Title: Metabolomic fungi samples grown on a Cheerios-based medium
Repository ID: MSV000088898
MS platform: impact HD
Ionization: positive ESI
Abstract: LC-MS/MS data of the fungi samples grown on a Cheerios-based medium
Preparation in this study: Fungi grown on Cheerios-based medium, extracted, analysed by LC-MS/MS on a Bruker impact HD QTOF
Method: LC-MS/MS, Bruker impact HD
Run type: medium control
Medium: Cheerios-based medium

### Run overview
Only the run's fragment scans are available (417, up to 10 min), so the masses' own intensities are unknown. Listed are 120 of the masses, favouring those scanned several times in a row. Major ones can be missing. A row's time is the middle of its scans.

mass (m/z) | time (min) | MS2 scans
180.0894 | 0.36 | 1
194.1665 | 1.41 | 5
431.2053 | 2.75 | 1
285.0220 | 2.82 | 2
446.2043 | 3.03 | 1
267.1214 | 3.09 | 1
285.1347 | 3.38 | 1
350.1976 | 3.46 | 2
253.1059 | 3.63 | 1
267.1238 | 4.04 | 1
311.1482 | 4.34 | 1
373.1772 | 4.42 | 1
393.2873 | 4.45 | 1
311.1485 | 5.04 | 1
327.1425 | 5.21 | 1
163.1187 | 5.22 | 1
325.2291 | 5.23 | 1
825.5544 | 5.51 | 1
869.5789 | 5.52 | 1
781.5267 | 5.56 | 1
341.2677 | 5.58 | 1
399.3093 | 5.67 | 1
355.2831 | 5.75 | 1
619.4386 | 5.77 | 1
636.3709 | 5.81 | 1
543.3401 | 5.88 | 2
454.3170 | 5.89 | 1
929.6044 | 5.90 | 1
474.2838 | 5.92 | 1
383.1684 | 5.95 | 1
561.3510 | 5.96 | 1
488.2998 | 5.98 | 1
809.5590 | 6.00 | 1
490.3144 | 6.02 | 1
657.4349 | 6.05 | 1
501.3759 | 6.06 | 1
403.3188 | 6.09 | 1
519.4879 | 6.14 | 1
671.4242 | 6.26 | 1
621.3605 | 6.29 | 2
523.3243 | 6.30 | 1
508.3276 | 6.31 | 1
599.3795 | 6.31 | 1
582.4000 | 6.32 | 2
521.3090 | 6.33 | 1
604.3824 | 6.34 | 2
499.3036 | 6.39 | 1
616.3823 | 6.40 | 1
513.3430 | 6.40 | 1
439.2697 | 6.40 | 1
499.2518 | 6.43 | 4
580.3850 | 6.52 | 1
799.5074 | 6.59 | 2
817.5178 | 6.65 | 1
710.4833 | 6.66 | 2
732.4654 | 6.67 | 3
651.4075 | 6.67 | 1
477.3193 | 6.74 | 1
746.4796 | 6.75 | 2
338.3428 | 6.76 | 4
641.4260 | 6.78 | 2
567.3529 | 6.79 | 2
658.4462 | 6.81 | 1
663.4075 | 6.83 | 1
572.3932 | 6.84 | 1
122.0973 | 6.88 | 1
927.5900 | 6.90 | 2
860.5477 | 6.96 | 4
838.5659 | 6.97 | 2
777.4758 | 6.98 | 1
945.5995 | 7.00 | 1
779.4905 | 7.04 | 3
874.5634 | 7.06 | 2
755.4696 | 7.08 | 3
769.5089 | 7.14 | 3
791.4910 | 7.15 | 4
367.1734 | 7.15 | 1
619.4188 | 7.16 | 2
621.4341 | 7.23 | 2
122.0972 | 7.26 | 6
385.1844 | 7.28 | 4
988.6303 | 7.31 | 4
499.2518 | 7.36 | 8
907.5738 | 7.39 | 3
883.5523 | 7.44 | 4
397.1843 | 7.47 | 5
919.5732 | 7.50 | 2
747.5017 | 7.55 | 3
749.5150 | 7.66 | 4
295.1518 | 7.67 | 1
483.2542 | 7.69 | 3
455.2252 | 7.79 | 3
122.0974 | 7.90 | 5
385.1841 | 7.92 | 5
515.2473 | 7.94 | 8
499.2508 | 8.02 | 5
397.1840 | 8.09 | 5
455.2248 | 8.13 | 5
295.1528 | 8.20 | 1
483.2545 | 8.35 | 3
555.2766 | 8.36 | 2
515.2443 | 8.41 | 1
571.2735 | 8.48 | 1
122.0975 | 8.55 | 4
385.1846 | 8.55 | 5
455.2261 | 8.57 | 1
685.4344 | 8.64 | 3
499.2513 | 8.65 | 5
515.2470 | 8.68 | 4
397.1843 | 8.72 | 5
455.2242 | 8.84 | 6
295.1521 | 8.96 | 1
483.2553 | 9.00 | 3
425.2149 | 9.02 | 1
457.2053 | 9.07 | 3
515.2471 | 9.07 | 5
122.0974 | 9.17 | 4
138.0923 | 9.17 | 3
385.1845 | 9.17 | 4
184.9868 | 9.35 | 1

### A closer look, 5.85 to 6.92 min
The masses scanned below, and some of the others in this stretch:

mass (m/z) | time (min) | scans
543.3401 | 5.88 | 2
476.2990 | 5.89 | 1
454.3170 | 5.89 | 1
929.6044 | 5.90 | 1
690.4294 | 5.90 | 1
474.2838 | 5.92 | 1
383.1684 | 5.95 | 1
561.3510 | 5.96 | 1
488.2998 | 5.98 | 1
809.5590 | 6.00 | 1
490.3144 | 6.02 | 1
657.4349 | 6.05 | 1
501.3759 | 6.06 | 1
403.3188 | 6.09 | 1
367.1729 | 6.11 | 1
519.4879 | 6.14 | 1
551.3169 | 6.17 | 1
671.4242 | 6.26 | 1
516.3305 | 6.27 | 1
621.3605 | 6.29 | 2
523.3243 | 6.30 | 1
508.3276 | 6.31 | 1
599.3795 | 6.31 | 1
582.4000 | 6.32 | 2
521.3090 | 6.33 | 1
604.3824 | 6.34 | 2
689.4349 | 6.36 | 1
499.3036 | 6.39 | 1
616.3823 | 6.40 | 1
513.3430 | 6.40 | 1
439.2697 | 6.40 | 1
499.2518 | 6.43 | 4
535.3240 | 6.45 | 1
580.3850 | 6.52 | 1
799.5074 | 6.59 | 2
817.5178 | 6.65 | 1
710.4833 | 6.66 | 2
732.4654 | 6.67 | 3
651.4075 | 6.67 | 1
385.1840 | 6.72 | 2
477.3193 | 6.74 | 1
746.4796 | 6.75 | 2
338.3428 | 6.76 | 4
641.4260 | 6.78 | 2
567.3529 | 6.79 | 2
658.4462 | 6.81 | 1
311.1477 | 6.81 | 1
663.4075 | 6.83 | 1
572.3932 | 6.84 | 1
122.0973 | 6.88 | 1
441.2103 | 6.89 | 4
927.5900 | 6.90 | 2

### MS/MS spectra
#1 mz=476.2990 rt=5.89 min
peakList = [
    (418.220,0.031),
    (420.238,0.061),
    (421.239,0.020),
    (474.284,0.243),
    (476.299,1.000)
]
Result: Ion formula probably C25H43NNaO6+. This scan alone may not settle the call.

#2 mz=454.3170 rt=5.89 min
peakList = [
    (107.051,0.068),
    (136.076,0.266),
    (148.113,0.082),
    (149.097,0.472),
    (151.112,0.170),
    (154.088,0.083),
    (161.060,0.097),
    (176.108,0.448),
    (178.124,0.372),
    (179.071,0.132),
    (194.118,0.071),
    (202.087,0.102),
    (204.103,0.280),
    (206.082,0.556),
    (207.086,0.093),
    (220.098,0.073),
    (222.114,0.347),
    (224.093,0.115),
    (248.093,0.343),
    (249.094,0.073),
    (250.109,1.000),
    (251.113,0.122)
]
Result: Ion formula probably C25H44NO6+. This ion alone may not settle the call.

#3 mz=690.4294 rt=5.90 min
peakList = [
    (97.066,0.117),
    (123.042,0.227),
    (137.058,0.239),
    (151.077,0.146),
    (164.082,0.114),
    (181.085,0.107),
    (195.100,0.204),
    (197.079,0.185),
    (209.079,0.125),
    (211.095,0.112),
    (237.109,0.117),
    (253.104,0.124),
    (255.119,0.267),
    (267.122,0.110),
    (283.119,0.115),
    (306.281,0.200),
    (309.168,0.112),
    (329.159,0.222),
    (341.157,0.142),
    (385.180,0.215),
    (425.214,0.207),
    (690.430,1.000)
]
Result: Likely formula C35H61N3O9 ([M+Na]+, ion C35H61N3NaO9+). This ion alone may not settle the call.
Assigned peaks:
690.430 C35H61N3NaO9+ precursor
385.180 C17H30NaO8+
306.281 C20H36NO+
267.122 C14H19O5+
211.095 C11H15O4+
181.085 C10H13O3+
164.082 C8H10N3O+

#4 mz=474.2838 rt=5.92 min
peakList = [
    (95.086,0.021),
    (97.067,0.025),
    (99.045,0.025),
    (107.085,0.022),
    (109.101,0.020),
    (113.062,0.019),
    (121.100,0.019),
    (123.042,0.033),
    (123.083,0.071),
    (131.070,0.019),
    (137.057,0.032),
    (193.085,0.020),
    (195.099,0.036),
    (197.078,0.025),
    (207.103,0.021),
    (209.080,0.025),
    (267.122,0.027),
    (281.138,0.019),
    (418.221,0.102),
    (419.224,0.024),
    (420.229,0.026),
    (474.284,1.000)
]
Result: Ion formula probably C27H40NO6+. This scan alone may not settle the call.
Assigned peaks:
474.284 C27H40NO6+ precursor
418.221 C23H32NO6+ (C4H8 lost)
281.138 C15H21O5+
267.122 C14H19O5+
193.085 C11H13O3+
131.070 C6H11O3+
121.100 C9H13+
109.101 C8H13+
107.085 C8H11+
95.086 C7H11+

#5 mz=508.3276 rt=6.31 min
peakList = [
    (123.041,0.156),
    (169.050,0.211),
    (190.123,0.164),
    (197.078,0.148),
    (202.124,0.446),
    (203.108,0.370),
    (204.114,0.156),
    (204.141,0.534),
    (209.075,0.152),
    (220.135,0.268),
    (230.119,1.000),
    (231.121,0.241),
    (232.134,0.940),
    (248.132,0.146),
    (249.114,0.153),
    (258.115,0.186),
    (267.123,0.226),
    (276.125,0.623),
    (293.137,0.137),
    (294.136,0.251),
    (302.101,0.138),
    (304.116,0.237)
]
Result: Ion formula probably C28H46NO7+. This scan alone may not settle the call.

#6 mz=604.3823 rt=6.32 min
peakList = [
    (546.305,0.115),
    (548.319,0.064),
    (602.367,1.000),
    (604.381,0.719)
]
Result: Tentative formulas, best first: C27H59NO11P+ 0.14.

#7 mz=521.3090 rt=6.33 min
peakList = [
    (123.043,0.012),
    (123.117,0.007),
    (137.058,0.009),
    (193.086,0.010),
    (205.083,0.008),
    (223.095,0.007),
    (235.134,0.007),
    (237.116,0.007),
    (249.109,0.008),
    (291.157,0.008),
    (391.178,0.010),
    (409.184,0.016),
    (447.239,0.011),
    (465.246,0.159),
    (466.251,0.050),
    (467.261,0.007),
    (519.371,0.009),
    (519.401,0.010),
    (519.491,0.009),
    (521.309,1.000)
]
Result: Likely formula C27H46O8 ([M+Na]+, ion C27H46NaO8+).
Assigned peaks:
521.309 C27H46NaO8+ precursor
465.246 C23H38NaO8+ (C4H8 lost)
409.184 C19H30NaO8+
249.109 C12H18NaO4+
235.134 C14H19O3+
205.083 C10H14NaO3+
193.086 C11H13O3+
123.117 C9H15+

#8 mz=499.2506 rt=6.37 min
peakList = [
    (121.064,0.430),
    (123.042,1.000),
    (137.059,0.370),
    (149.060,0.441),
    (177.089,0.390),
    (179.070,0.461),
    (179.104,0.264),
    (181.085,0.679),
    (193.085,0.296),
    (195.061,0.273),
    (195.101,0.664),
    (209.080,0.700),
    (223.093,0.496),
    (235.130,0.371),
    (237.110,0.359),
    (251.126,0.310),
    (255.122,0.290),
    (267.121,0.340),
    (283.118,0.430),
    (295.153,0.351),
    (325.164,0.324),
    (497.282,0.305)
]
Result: Tentative formulas, best first: C23H40NaO10+ 0.12.

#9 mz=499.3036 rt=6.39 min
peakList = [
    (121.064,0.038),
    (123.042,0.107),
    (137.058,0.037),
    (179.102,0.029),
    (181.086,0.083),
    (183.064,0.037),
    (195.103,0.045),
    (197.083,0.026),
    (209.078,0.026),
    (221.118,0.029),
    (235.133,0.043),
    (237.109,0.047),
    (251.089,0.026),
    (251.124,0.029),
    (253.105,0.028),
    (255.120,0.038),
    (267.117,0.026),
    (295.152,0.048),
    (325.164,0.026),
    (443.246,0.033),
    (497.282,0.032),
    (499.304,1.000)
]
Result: Likely formula C28H44O6 ([M+Na]+, ion C28H44NaO6+). This ion alone may not settle the call.
Assigned peaks:
499.304 C28H44NaO6+ precursor
251.124 C12H20NaO4+
235.133 C14H19O3+
221.118 C13H17O3+
181.086 C10H13O3+
179.102 C9H16NaO2+
121.064 C8H9O+

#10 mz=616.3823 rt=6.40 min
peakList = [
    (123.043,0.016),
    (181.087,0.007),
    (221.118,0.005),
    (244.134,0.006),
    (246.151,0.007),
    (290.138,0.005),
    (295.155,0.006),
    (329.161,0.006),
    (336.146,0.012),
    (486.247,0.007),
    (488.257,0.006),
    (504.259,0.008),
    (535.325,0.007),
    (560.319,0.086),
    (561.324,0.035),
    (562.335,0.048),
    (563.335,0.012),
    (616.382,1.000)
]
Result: Mass differences fit C4H8 to 560.319. Tentative formulas, best first: C28H59NO11P+ 0.13.

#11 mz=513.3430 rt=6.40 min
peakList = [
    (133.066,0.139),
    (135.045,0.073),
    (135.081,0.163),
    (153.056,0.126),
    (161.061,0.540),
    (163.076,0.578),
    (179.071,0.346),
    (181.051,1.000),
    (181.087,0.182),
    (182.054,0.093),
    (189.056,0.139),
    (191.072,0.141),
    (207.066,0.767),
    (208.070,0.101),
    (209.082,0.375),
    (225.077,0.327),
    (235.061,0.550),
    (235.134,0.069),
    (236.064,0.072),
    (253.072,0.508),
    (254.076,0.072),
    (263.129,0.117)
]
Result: Ion formula probably C28H49O8+. This ion alone may not settle the call.

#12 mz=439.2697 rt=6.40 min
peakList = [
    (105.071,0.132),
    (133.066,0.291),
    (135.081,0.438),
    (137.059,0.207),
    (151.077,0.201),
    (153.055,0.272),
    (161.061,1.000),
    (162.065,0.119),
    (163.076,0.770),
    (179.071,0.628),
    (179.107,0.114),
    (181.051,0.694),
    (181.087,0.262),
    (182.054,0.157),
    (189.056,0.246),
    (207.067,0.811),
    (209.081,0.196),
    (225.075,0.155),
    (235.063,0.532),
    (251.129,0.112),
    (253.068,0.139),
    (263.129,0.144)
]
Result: Likely formula C24H38O7 ([M+H]+, ion C24H39O7+).
Assigned peaks:
263.129 C15H19O4+
253.068 C12H13O6+
251.129 C14H19O4+
225.075 C11H13O5+
189.056 C11H9O3+
179.107 C11H15O2+
163.076 C10H11O2+
161.061 C10H9O2+
153.055 C8H9O3+
135.081 C9H11O+
133.066 C9H9O+

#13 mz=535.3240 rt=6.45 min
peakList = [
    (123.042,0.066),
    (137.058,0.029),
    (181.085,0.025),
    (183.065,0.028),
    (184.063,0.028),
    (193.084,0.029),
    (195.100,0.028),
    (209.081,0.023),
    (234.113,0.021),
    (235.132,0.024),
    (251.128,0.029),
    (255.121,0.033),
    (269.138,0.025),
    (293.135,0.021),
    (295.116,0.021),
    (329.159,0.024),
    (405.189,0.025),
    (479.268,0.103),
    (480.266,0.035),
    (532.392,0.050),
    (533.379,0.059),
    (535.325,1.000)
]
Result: Ion formula probably C28H48NaO8+. This scan alone may not settle the call.
Assigned peaks:
535.325 C28H48NaO8+ precursor
405.189 C20H30NaO7+
251.128 C14H19O4+
193.084 C9H14NaO3+
183.065 C9H11O4+
181.085 C10H13O3+

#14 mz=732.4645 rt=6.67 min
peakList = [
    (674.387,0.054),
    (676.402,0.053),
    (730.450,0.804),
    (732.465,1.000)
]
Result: Tentative formulas, best first: C48H62NO5+ 0.10; C39H67NNaO10+ 0.08.

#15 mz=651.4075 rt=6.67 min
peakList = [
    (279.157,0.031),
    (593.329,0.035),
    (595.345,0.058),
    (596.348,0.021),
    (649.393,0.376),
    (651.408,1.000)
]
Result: Mass differences fit C4H8 to 595.345. Tentative formulas, best first: C34H60NaO10+ 0.11.

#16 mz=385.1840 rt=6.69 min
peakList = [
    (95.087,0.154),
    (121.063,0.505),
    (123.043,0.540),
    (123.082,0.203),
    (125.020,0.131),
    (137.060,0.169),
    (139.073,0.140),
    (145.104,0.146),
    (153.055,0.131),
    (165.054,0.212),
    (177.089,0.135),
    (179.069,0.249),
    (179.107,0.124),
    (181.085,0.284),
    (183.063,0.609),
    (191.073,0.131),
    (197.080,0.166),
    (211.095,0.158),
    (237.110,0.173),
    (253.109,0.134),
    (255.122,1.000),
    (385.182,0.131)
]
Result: Ion formula probably C17H30NaO8+.
Assigned peaks:
385.182 C17H30NaO8+ precursor
183.063 C7H12NaO4+
181.085 C10H13O3+
179.107 C11H15O2+
165.054 C9H9O3+
153.055 C8H9O3+
139.073 C6H12NaO2+
125.020 C4H6NaO3+
121.063 C6H10NaO+

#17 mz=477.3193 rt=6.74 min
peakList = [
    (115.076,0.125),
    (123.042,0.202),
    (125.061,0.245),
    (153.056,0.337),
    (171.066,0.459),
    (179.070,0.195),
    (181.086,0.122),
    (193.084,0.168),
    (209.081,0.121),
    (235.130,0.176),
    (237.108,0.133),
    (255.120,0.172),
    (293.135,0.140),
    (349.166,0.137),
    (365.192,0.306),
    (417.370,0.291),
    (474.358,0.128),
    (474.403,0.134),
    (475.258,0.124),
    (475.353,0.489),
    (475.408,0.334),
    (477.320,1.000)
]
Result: Likely formula C26H46O6 ([M+Na]+, ion C26H46NaO6+). This scan alone may not settle the call.
Assigned peaks:
477.320 C26H46NaO6+ precursor
365.192 C18H30NaO6+
293.135 C14H22NaO5+
181.086 C10H13O3+
171.066 C8H11O4+
115.076 C6H11O2+

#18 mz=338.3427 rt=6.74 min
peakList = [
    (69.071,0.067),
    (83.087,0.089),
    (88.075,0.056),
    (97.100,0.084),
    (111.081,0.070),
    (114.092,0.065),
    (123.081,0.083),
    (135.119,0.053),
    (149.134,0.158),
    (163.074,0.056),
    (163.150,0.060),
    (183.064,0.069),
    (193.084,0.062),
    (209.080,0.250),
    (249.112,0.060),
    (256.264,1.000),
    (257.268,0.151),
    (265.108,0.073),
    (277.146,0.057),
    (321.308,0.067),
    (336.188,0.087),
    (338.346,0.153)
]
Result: Likely formula C22H43NO ([M+H]+, ion C22H44NO+).
Assigned peaks:
256.264 C16H34NO+ (C6H10 lost)
123.081 C8H11O+
114.092 C6H12NO+
111.081 C7H11O+
97.100 C7H13+
88.075 C4H10NO+
83.087 C6H11+

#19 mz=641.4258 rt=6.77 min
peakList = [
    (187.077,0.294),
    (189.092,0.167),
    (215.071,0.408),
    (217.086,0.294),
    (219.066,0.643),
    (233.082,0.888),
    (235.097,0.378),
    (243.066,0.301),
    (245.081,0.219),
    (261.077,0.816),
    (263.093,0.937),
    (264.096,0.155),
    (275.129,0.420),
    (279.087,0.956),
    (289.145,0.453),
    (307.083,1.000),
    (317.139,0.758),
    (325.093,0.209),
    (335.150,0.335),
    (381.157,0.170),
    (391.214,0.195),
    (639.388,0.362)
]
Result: Ion formula probably C35H61O10+. This ion alone may not settle the call.
Assigned peaks:
335.150 C18H23O6+
325.093 C15H17O8+
317.139 C18H21O5+
307.083 C15H15O7+
289.145 C17H21O4+
279.087 C14H15O6+
275.129 C16H19O4+
263.093 C14H15O5+
261.077 C14H13O5+
245.081 C14H13O4+
243.066 C14H11O4+
235.097 C13H15O4+
233.082 C13H13O4+
219.066 C12H11O4+
217.086 C13H13O3+
215.071 C13H11O3+
189.092 C12H13O2+

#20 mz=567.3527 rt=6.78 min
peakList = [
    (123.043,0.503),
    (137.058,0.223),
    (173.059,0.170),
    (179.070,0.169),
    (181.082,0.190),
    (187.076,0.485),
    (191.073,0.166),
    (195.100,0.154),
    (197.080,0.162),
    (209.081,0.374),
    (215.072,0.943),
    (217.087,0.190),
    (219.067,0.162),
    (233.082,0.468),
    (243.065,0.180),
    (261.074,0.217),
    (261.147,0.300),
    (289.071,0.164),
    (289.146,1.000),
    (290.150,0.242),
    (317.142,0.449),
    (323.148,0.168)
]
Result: Unknown.

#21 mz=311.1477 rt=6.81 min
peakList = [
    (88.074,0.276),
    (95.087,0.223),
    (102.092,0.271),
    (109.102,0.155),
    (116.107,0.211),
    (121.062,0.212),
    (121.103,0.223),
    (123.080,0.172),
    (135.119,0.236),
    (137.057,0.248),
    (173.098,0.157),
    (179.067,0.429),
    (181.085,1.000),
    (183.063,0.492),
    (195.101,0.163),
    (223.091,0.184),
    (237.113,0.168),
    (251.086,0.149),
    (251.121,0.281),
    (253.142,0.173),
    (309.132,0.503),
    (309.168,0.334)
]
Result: Ion formula probably C14H24NaO6+. This scan alone may not settle the call.

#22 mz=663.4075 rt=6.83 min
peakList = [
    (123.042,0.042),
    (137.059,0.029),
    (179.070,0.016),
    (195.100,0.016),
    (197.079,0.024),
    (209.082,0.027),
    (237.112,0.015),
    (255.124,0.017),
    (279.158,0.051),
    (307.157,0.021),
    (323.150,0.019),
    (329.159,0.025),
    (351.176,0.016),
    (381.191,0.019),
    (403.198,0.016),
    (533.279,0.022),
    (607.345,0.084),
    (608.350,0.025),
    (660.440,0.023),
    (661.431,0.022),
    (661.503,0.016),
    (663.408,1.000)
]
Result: Likely formula C35H60O10 ([M+Na]+, ion C35H60NaO10+). This scan alone may not settle the call.
Assigned peaks:
663.408 C35H60NaO10+ precursor
607.345 C31H52NaO10+ (C4H8 lost)
403.198 C19H31O9+
381.191 C20H29O7+
323.150 C17H23O6+

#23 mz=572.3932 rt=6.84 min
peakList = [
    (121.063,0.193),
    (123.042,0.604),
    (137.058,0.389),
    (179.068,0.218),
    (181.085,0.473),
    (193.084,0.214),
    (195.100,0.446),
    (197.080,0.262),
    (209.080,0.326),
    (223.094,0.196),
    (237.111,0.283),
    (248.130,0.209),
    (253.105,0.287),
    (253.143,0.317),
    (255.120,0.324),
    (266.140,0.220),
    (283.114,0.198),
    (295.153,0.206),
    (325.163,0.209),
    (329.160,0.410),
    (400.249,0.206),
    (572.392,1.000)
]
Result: No annotation.

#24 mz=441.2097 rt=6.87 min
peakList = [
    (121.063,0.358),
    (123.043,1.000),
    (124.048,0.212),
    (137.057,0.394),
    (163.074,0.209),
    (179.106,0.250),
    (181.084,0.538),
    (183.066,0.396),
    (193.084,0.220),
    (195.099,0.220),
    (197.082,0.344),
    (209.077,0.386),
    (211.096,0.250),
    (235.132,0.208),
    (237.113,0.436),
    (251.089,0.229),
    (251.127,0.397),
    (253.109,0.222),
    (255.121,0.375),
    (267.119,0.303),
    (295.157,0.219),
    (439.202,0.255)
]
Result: Likely formula C20H34O9 ([M+Na]+, ion C20H34NaO9+). This scan alone may not settle the call.
Assigned peaks:
267.119 C12H20NaO5+
251.127 C14H19O4+
251.089 C11H16NaO5+
235.132 C14H19O3+
211.096 C11H15O4+
183.066 C9H11O4+
181.084 C8H14NaO3+
179.106 C11H15O2+
163.074 C10H11O2+
121.063 C6H10NaO+

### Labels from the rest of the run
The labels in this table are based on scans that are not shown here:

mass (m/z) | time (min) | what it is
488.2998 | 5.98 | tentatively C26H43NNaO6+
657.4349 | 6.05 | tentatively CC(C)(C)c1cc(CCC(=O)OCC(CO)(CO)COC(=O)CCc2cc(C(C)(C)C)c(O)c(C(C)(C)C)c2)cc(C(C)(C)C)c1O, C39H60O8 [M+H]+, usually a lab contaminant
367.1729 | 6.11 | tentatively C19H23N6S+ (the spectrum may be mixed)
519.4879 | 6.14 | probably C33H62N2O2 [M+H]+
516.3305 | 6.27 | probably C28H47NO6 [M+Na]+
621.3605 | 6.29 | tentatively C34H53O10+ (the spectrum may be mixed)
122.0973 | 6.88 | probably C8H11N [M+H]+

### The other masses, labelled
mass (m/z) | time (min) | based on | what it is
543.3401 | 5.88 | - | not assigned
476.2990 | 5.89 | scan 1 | tentatively C25H43NNaO6+
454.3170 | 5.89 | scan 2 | tentatively C25H44NO6+
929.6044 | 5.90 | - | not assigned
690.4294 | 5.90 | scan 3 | probably C35H61N3O9 [M+Na]+
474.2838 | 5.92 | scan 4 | tentatively C27H40NO6+
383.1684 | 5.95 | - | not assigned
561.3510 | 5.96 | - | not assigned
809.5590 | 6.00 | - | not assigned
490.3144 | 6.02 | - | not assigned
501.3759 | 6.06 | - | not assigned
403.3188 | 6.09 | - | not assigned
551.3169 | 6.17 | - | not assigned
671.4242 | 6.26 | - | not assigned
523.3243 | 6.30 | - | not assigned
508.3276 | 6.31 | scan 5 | tentatively C28H46NO7+
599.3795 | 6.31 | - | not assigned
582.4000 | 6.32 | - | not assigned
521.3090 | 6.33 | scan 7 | probably C27H46O8 [M+Na]+
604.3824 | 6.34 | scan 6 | not assigned
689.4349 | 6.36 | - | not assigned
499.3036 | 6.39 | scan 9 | probably C28H44O6 [M+Na]+
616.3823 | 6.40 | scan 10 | not assigned
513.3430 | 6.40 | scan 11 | tentatively C28H49O8+
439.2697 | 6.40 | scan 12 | probably C24H38O7 [M+H]+
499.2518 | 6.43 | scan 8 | not assigned
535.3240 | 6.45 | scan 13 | tentatively C28H48NaO8+
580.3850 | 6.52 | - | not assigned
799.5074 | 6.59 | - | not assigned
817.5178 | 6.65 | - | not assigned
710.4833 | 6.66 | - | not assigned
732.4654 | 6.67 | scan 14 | not assigned
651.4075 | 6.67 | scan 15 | not assigned
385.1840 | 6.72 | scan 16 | tentatively C17H30NaO8+
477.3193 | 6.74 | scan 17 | probably C26H46O6 [M+Na]+
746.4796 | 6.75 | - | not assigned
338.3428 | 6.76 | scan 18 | probably C22H43NO [M+H]+
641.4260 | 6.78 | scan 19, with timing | probably [M+H]+ of the molecule that gives 663.4075 (C35H60O10)
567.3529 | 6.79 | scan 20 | not assigned
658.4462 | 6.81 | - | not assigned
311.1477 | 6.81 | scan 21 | tentatively C14H24NaO6+
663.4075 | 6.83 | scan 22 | probably C35H60O10 [M+Na]+
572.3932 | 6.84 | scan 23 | not assigned
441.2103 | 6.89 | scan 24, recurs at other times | probably C20H34O9 [M+Na]+ (perhaps background, or a peak's tail)
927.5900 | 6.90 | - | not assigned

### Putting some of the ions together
- At 6.83 min, 2 masses probably come from one molecule, C35H60O10: 663.4075 [M+Na]+ and 641.4260 [M+H]+.